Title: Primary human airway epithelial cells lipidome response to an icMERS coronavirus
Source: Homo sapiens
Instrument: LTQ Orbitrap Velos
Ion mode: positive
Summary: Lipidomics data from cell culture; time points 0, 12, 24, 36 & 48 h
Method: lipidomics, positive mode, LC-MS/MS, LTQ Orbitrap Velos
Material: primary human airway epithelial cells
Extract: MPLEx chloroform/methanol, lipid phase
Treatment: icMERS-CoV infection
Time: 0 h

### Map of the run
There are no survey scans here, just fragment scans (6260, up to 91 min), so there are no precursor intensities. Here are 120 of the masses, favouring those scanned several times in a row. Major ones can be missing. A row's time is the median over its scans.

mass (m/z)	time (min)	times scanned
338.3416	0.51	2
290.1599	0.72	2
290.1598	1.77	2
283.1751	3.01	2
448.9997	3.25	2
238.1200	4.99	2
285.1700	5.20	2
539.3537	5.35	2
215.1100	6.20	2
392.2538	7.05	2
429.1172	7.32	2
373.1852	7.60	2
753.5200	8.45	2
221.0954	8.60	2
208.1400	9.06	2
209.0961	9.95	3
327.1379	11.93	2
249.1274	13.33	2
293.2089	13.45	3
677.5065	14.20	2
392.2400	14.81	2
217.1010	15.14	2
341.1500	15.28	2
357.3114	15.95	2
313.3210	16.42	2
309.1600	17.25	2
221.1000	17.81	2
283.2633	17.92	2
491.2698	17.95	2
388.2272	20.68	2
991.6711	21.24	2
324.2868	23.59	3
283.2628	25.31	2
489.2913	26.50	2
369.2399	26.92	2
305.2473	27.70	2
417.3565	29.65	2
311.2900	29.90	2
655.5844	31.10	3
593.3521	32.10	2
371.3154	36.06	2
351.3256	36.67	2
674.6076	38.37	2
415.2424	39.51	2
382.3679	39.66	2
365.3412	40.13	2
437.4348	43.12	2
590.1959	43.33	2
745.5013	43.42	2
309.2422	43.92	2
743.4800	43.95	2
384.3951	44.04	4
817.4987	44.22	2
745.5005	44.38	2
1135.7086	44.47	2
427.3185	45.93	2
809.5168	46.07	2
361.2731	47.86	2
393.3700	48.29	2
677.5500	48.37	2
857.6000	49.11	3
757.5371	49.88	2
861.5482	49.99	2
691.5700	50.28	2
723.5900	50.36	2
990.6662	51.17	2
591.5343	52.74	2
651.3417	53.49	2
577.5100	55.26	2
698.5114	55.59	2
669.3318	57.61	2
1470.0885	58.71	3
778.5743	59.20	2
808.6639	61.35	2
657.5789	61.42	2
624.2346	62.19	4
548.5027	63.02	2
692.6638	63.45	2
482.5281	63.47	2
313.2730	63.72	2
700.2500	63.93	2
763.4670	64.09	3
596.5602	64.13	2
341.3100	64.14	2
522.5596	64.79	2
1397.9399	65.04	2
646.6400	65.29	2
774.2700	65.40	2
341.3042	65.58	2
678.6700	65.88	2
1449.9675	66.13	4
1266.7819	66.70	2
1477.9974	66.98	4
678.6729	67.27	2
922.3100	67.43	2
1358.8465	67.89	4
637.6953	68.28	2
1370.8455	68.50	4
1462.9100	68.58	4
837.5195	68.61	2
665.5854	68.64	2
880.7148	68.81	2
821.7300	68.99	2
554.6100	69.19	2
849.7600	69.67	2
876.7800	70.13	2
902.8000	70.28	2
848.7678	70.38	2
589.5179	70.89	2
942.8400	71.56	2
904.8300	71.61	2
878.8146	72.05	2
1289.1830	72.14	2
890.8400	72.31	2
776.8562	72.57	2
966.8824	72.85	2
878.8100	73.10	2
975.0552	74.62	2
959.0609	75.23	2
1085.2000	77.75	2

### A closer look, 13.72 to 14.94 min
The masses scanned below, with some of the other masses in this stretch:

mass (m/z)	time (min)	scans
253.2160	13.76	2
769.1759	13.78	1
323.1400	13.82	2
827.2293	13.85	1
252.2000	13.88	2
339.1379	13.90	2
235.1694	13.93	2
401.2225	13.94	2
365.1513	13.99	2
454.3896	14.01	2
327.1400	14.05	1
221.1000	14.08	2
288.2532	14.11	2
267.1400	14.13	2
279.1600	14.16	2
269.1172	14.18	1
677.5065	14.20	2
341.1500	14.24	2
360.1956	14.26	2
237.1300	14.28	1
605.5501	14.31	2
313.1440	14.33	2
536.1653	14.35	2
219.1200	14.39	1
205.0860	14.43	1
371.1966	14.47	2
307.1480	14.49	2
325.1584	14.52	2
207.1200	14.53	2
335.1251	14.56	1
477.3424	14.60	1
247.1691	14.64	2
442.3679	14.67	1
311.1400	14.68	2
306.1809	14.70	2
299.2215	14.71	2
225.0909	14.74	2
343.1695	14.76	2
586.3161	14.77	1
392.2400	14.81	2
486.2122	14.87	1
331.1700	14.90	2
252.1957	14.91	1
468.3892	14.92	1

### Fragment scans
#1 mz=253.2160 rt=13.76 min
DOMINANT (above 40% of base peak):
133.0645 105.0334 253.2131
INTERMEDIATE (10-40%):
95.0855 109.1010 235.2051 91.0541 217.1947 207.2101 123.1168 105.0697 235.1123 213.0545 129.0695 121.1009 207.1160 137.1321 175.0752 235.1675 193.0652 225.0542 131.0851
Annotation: The ion is C16H29O2+.

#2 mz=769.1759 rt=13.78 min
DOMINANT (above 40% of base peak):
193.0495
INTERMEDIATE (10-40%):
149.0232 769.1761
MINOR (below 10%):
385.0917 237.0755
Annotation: Best ion formula, uncertain: C40H33O16+.
Peaks: 769.1761 C40H33O16+ (precursor); 385.0917 C20H17O8+; 193.0495 C10H9O4+; 149.0232 C8H5O3+
Possible structures for C40H32O16 [M+H]+ (probability): O=C1OCCOC(=O)c2ccc(cc2)C(=O)OCCOC(=O)c2ccc(cc2)C(=O)OCCOC(=O)c2ccc(cc2)C(=O)OCCOC(=O)c2ccc1cc2 0.33; other 0.67

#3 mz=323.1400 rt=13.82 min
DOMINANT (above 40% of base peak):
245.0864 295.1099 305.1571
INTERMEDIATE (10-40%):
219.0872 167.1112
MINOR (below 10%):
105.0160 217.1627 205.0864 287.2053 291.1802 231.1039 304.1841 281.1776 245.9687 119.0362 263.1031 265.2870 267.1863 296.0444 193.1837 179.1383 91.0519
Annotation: Best ion formula, uncertain: C24H19O+. This scan alone may not settle the call. Much of the strong signal is not assigned to this ion.

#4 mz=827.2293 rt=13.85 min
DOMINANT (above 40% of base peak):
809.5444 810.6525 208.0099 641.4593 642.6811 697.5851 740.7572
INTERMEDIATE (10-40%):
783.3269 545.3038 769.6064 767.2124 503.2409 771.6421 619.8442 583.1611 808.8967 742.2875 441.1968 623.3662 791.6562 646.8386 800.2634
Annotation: Losses from the precursor: C2H4O2 to 767.2124. Formula: undetermined. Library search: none.

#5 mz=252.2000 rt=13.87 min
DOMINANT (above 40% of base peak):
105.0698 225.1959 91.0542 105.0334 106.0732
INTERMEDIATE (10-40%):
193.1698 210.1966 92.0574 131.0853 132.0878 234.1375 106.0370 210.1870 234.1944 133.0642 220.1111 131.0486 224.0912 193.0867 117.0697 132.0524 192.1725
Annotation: Formula: undetermined. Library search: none.

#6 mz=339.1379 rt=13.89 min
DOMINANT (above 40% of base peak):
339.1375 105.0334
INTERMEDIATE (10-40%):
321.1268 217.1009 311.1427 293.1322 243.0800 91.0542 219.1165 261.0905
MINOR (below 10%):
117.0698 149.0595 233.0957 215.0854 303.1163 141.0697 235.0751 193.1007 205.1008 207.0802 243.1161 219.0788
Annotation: Best ion formula, uncertain: C24H19O2+.
Peaks: 339.1375 C24H19O2+ (precursor); 321.1268 C24H17O+ loss of H2O; 311.1427 C23H19O+ loss of CO; 303.1163 C24H15+ loss of 2 H2O; 293.1322 C23H17+ loss of CH2O2; 261.0905 C18H13O2+ loss of C6H6; 243.0800 C18H11O+ loss of C6H8O; 235.0751 C16H11O2+ loss of C8H8; 233.0957 C17H13O+ loss of C7H6O; 219.1165 C17H15+ loss of C7H4O2; 217.1009 C17H13+ loss of C7H6O2; 215.0854 C17H11+ loss of C7H8O2; 149.0595 C9H9O2+ loss of C15H10; 141.0697 C11H9+ loss of C13H10O2; 117.0698 C9H9+; 105.0334 C7H5O+; 91.0542 C7H7+

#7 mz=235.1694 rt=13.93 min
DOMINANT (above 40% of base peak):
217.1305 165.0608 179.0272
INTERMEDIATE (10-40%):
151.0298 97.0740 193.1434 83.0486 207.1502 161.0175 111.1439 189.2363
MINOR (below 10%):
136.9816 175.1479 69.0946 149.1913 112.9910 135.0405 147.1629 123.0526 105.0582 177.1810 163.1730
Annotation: The ion is C15H23O2+. This scan alone may not settle the call. Much of the strong signal is not assigned to this ion.

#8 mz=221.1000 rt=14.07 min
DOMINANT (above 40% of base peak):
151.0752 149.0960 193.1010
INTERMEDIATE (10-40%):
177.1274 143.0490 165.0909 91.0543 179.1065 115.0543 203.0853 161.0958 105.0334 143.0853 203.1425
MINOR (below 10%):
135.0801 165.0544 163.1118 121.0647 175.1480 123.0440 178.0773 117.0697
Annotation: Low-mass fragments fit 143.0853 C11H11+, 117.0697 C9H9+, 115.0543 C9H7+, 91.0543 C7H7+. Commonly read as 91.0543 (benzyl or tropylium), though other structures fit. Formula: undetermined. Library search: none.

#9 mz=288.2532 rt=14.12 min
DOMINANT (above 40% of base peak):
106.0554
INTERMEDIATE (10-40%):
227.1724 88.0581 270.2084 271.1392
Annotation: Best ion formula, uncertain: C16H34NO3+. Much of the strong signal is not assigned to this ion.

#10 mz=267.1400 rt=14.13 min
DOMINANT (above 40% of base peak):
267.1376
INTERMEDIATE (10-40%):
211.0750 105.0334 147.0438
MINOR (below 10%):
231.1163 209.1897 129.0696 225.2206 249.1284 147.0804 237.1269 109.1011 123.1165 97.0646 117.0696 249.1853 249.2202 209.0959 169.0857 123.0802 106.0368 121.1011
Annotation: Best ion formula, uncertain: C18H19O2+.
Peaks: 267.1376 C18H19O2+ (precursor); 249.1284 C18H17O+ loss of H2O; 237.1269 C17H17O+ loss of CH2O; 231.1163 C18H15+ loss of 2 H2O; 211.0750 C14H11O2+ loss of C4H8; 209.0959 C15H13O+ loss of C3H6O; 147.0804 C10H11O+ loss of C8H8O; 147.0438 C9H7O2+ loss of C9H12; 129.0696 C10H9+ loss of C8H10O2; 123.0802 C8H11O+ loss of C10H8O; 121.1011 C9H13+ loss of C9H6O2; 117.0696 C9H9+ loss of C9H10O2; 109.1011 C8H13+ loss of C10H6O2; 105.0334 C7H5O+ loss of C11H14O; 97.0646 C6H9O+ loss of C12H10O

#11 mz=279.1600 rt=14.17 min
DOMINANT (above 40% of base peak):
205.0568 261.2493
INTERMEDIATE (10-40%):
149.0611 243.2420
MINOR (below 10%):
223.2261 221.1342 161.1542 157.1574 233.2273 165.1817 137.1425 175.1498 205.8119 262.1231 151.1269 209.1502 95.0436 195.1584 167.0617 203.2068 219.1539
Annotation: The ion is C16H23O4+. This scan alone may not settle the call. Much of the strong signal is not assigned to this ion.

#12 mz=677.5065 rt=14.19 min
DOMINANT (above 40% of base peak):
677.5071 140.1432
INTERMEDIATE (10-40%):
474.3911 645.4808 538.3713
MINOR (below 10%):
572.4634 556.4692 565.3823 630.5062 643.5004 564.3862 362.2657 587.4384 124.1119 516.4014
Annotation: Losses from the precursor: CH4O to 645.4808. Low-mass fragments fit 140.1432 C9H18N+. Tentative formulas, best first: C39H69N2O7+, score 0.09. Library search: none.

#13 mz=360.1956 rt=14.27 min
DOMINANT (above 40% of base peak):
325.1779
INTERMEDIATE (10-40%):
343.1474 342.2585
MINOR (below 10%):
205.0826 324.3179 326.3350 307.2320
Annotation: Best ion formula, uncertain: C24H26NO2+. This scan alone may not settle the call. Much of the strong signal is not assigned to this ion.

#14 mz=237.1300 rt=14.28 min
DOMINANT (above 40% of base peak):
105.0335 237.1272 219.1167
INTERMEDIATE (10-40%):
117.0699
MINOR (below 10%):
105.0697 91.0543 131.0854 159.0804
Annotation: Ion C17H17O+, likely [M+H]+ of C17H16O; structure open.
Peaks: 237.1272 C17H17O+ (precursor); 219.1167 C17H15+ loss of H2O; 117.0699 C9H9+ loss of C8H8O; 105.0697 C8H9+ loss of C9H8O; 105.0335 C7H5O+ loss of C10H12

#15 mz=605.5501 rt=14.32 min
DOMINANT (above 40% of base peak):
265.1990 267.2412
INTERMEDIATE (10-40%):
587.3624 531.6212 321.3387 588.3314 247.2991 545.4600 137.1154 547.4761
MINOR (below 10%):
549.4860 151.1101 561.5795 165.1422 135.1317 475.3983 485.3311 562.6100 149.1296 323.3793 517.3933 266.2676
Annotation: The ion is C39H73O4+. This scan alone may not settle the call. Much of the strong signal is not assigned to this ion.

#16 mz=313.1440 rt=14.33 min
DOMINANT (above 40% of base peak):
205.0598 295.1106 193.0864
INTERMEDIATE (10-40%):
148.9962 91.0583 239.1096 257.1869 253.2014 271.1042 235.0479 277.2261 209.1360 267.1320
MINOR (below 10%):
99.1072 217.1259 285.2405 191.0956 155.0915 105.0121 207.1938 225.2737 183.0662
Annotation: Best ion formula, uncertain: C19H21O4+. This scan alone may not settle the call. Much of the strong signal is not assigned to this ion.

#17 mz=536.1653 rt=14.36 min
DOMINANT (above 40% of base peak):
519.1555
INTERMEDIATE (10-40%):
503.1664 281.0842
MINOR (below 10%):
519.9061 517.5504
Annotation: Likely siloxane background ion. This scan alone may not settle the call.

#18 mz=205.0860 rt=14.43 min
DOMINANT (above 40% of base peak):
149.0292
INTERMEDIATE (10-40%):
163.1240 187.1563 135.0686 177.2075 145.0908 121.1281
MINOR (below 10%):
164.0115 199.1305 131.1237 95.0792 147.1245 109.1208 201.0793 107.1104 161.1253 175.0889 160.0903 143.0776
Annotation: Best ion formula, uncertain: C12H13O3+. This scan alone may not settle the call. Much of the strong signal is not assigned to this ion.

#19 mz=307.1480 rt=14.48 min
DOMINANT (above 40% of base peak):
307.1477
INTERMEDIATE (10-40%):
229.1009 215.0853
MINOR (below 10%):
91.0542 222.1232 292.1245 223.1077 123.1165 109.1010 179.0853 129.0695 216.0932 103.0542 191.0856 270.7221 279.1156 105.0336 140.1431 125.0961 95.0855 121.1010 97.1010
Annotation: Best ion formula, uncertain: C24H19+.
Peaks: 307.1477 C24H19+ (precursor); 292.1245 C23H16+•; 279.1156 C22H15+ loss of C2H4; 229.1009 C18H13+ loss of C6H6; 215.0853 C17H11+ loss of C7H8; 191.0856 C15H11+ loss of C9H8; 179.0853 C14H11+ loss of C10H8; 129.0695 C10H9+ loss of C14H10; 103.0542 C8H7+; 91.0542 C7H7+

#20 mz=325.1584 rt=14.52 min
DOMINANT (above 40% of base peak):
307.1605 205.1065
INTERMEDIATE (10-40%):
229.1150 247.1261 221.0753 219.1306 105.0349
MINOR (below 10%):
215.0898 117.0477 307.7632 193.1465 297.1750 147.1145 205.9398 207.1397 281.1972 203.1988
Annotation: The ion is C24H21O+. This scan alone may not settle the call. Much of the strong signal is not assigned to this ion.

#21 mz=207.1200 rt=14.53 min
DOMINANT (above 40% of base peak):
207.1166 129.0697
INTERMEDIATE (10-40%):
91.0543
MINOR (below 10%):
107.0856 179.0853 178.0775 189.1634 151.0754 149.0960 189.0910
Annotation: Tentative formulas, best first: C13H19S+, score 0.58. Assuming C13H19S+: peaks explained: 129.0697 C10H9+, 107.0856 C8H11+, 91.0543 C7H7+. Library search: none.

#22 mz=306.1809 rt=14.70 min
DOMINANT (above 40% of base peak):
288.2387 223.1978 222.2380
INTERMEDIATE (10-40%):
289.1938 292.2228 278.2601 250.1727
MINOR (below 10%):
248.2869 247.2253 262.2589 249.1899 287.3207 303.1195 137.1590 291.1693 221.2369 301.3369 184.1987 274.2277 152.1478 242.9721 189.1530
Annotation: Best ion formula, uncertain: C16H24N3O3+. This scan alone may not settle the call. Much of the strong signal is not assigned to this ion.

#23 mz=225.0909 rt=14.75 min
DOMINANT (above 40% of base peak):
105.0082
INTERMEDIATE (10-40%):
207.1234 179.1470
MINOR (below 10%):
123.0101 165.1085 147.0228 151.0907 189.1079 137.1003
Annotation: The ion is C15H13O2+. This scan alone may not settle the call. Much of the strong signal is not assigned to this ion.

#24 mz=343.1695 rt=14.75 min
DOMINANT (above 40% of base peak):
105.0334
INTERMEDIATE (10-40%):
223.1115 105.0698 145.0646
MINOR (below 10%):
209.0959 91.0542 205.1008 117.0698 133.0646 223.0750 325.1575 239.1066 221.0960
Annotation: Ion C24H23O2+, likely [M+H]+ of C24H22O2; structure open.
Peaks: 223.1115 C16H15O+ loss of C8H8O; 209.0959 C15H13O+ loss of C9H10O; 205.1008 C16H13+ loss of C8H10O2; 145.0646 C10H9O+ loss of C14H14O; 133.0646 C9H9O+; 117.0698 C9H9+; 105.0698 C8H9+; 105.0334 C7H5O+; 91.0542 C7H7+
Possible structures for C24H22O2 [M+H]+ (probability): 1,3,6-triphenylhexane-1,6-dione, O=C(CCC(CC(=O)c1ccccc1)c1ccccc1)c1ccccc1 0.09; O=C(CC(C(=O)CCc1ccccc1)c1ccccc1)c1ccccc1 (in silico) 0.05; other 0.86

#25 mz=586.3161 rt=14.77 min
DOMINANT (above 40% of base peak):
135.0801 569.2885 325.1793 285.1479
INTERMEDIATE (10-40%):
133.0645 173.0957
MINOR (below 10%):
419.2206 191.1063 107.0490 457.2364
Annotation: [M+NH4]+ of C36H40O6; a weak lead is CC(C)(c1ccc(O)cc1)c1ccc(OCC(O)COc2ccc(C(C)(C)c3ccc(OCC4CO4)cc3)cc2)cc1 or something close to it. Likely class: Benzene and substituted derivatives.
Peaks: 569.2885 C36H41O6+ loss of NH3; 419.2206 C27H31O4+ loss of C9H13NO2; 325.1793 C21H25O3+; 285.1479 C18H21O3+; 191.1063 C12H15O2+; 173.0957 C12H13O+; 135.0801 C9H11O+; 133.0645 C9H9O+
Possible structures for C36H40O6 [M+NH4]+ (probability): CC(C)(c1ccc(O)cc1)c1ccc(OCC(O)COc2ccc(C(C)(C)c3ccc(OCC4CO4)cc3)cc2)cc1 0.39; CC1(C)c2ccc(cc2)OCC(O)COc2ccc(cc2)C(C)(C)c2ccc(cc2)OCC(O)COc2ccc1cc2 0.32; other 0.29

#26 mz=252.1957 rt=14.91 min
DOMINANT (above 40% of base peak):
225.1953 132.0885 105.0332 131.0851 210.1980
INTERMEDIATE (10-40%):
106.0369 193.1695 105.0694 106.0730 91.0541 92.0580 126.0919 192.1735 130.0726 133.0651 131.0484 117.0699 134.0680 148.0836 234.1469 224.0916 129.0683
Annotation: The ion is C15H26NO2+.

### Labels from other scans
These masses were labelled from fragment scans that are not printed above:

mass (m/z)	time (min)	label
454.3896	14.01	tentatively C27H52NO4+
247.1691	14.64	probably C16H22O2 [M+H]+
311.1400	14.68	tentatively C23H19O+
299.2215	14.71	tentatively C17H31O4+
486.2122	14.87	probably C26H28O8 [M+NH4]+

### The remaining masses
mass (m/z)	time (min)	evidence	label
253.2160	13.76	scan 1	probably C16H29O2+
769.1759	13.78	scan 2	tentatively C40H33O16+
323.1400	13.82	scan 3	tentatively C24H19O+ (the spectrum may be mixed)
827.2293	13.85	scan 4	unknown
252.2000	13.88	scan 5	unknown
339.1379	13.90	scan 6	tentatively C24H19O2+
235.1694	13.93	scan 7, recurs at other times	probably C15H23O2+ (the spectrum may be mixed) (perhaps background, or a peak's tail)
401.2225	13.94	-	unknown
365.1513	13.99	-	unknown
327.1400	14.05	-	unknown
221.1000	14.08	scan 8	unknown
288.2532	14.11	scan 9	tentatively C16H34NO3+ (the spectrum may be mixed)
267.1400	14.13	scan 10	tentatively C18H19O2+
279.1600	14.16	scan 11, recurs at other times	probably C16H23O4+ (the spectrum may be mixed) (perhaps background, or a peak's tail)
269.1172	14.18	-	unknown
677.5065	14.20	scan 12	unknown
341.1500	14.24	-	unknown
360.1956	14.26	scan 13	tentatively C24H26NO2+ (the spectrum may be mixed)
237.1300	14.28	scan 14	probably C17H16O [M+H]+
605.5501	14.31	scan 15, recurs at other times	probably C39H73O4+ (the spectrum may be mixed) (perhaps background, or a peak's tail)
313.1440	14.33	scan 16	tentatively C19H21O4+ (the spectrum may be mixed)
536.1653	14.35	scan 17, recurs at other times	probably a siloxane background ion (perhaps background, or a peak's tail)
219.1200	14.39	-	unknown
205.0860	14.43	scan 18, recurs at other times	tentatively C12H13O3+ (the spectrum may be mixed) (perhaps background, or a peak's tail)
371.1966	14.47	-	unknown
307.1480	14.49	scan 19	tentatively C24H19+
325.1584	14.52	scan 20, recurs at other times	probably C24H21O+ (the spectrum may be mixed) (perhaps background, or a peak's tail)
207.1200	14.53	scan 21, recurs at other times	unknown (perhaps background, or a peak's tail)
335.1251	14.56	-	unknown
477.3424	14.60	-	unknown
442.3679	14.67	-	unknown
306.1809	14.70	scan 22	tentatively C16H24N3O3+ (the spectrum may be mixed)
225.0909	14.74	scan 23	probably C15H13O2+ (the spectrum may be mixed)
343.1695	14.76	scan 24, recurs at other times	probably C24H22O2 [M+H]+ (perhaps background, or a peak's tail)
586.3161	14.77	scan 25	tentatively CC(C)(c1ccc(O)cc1)c1ccc(OCC(O)COc2ccc(C(C)(C)c3ccc(OCC4CO4)cc3)cc2)cc1 or an isomer, C36H40O6 [M+NH4]+, usually a lab contaminant
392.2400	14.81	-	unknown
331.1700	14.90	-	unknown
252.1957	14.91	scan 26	probably C15H26NO2+
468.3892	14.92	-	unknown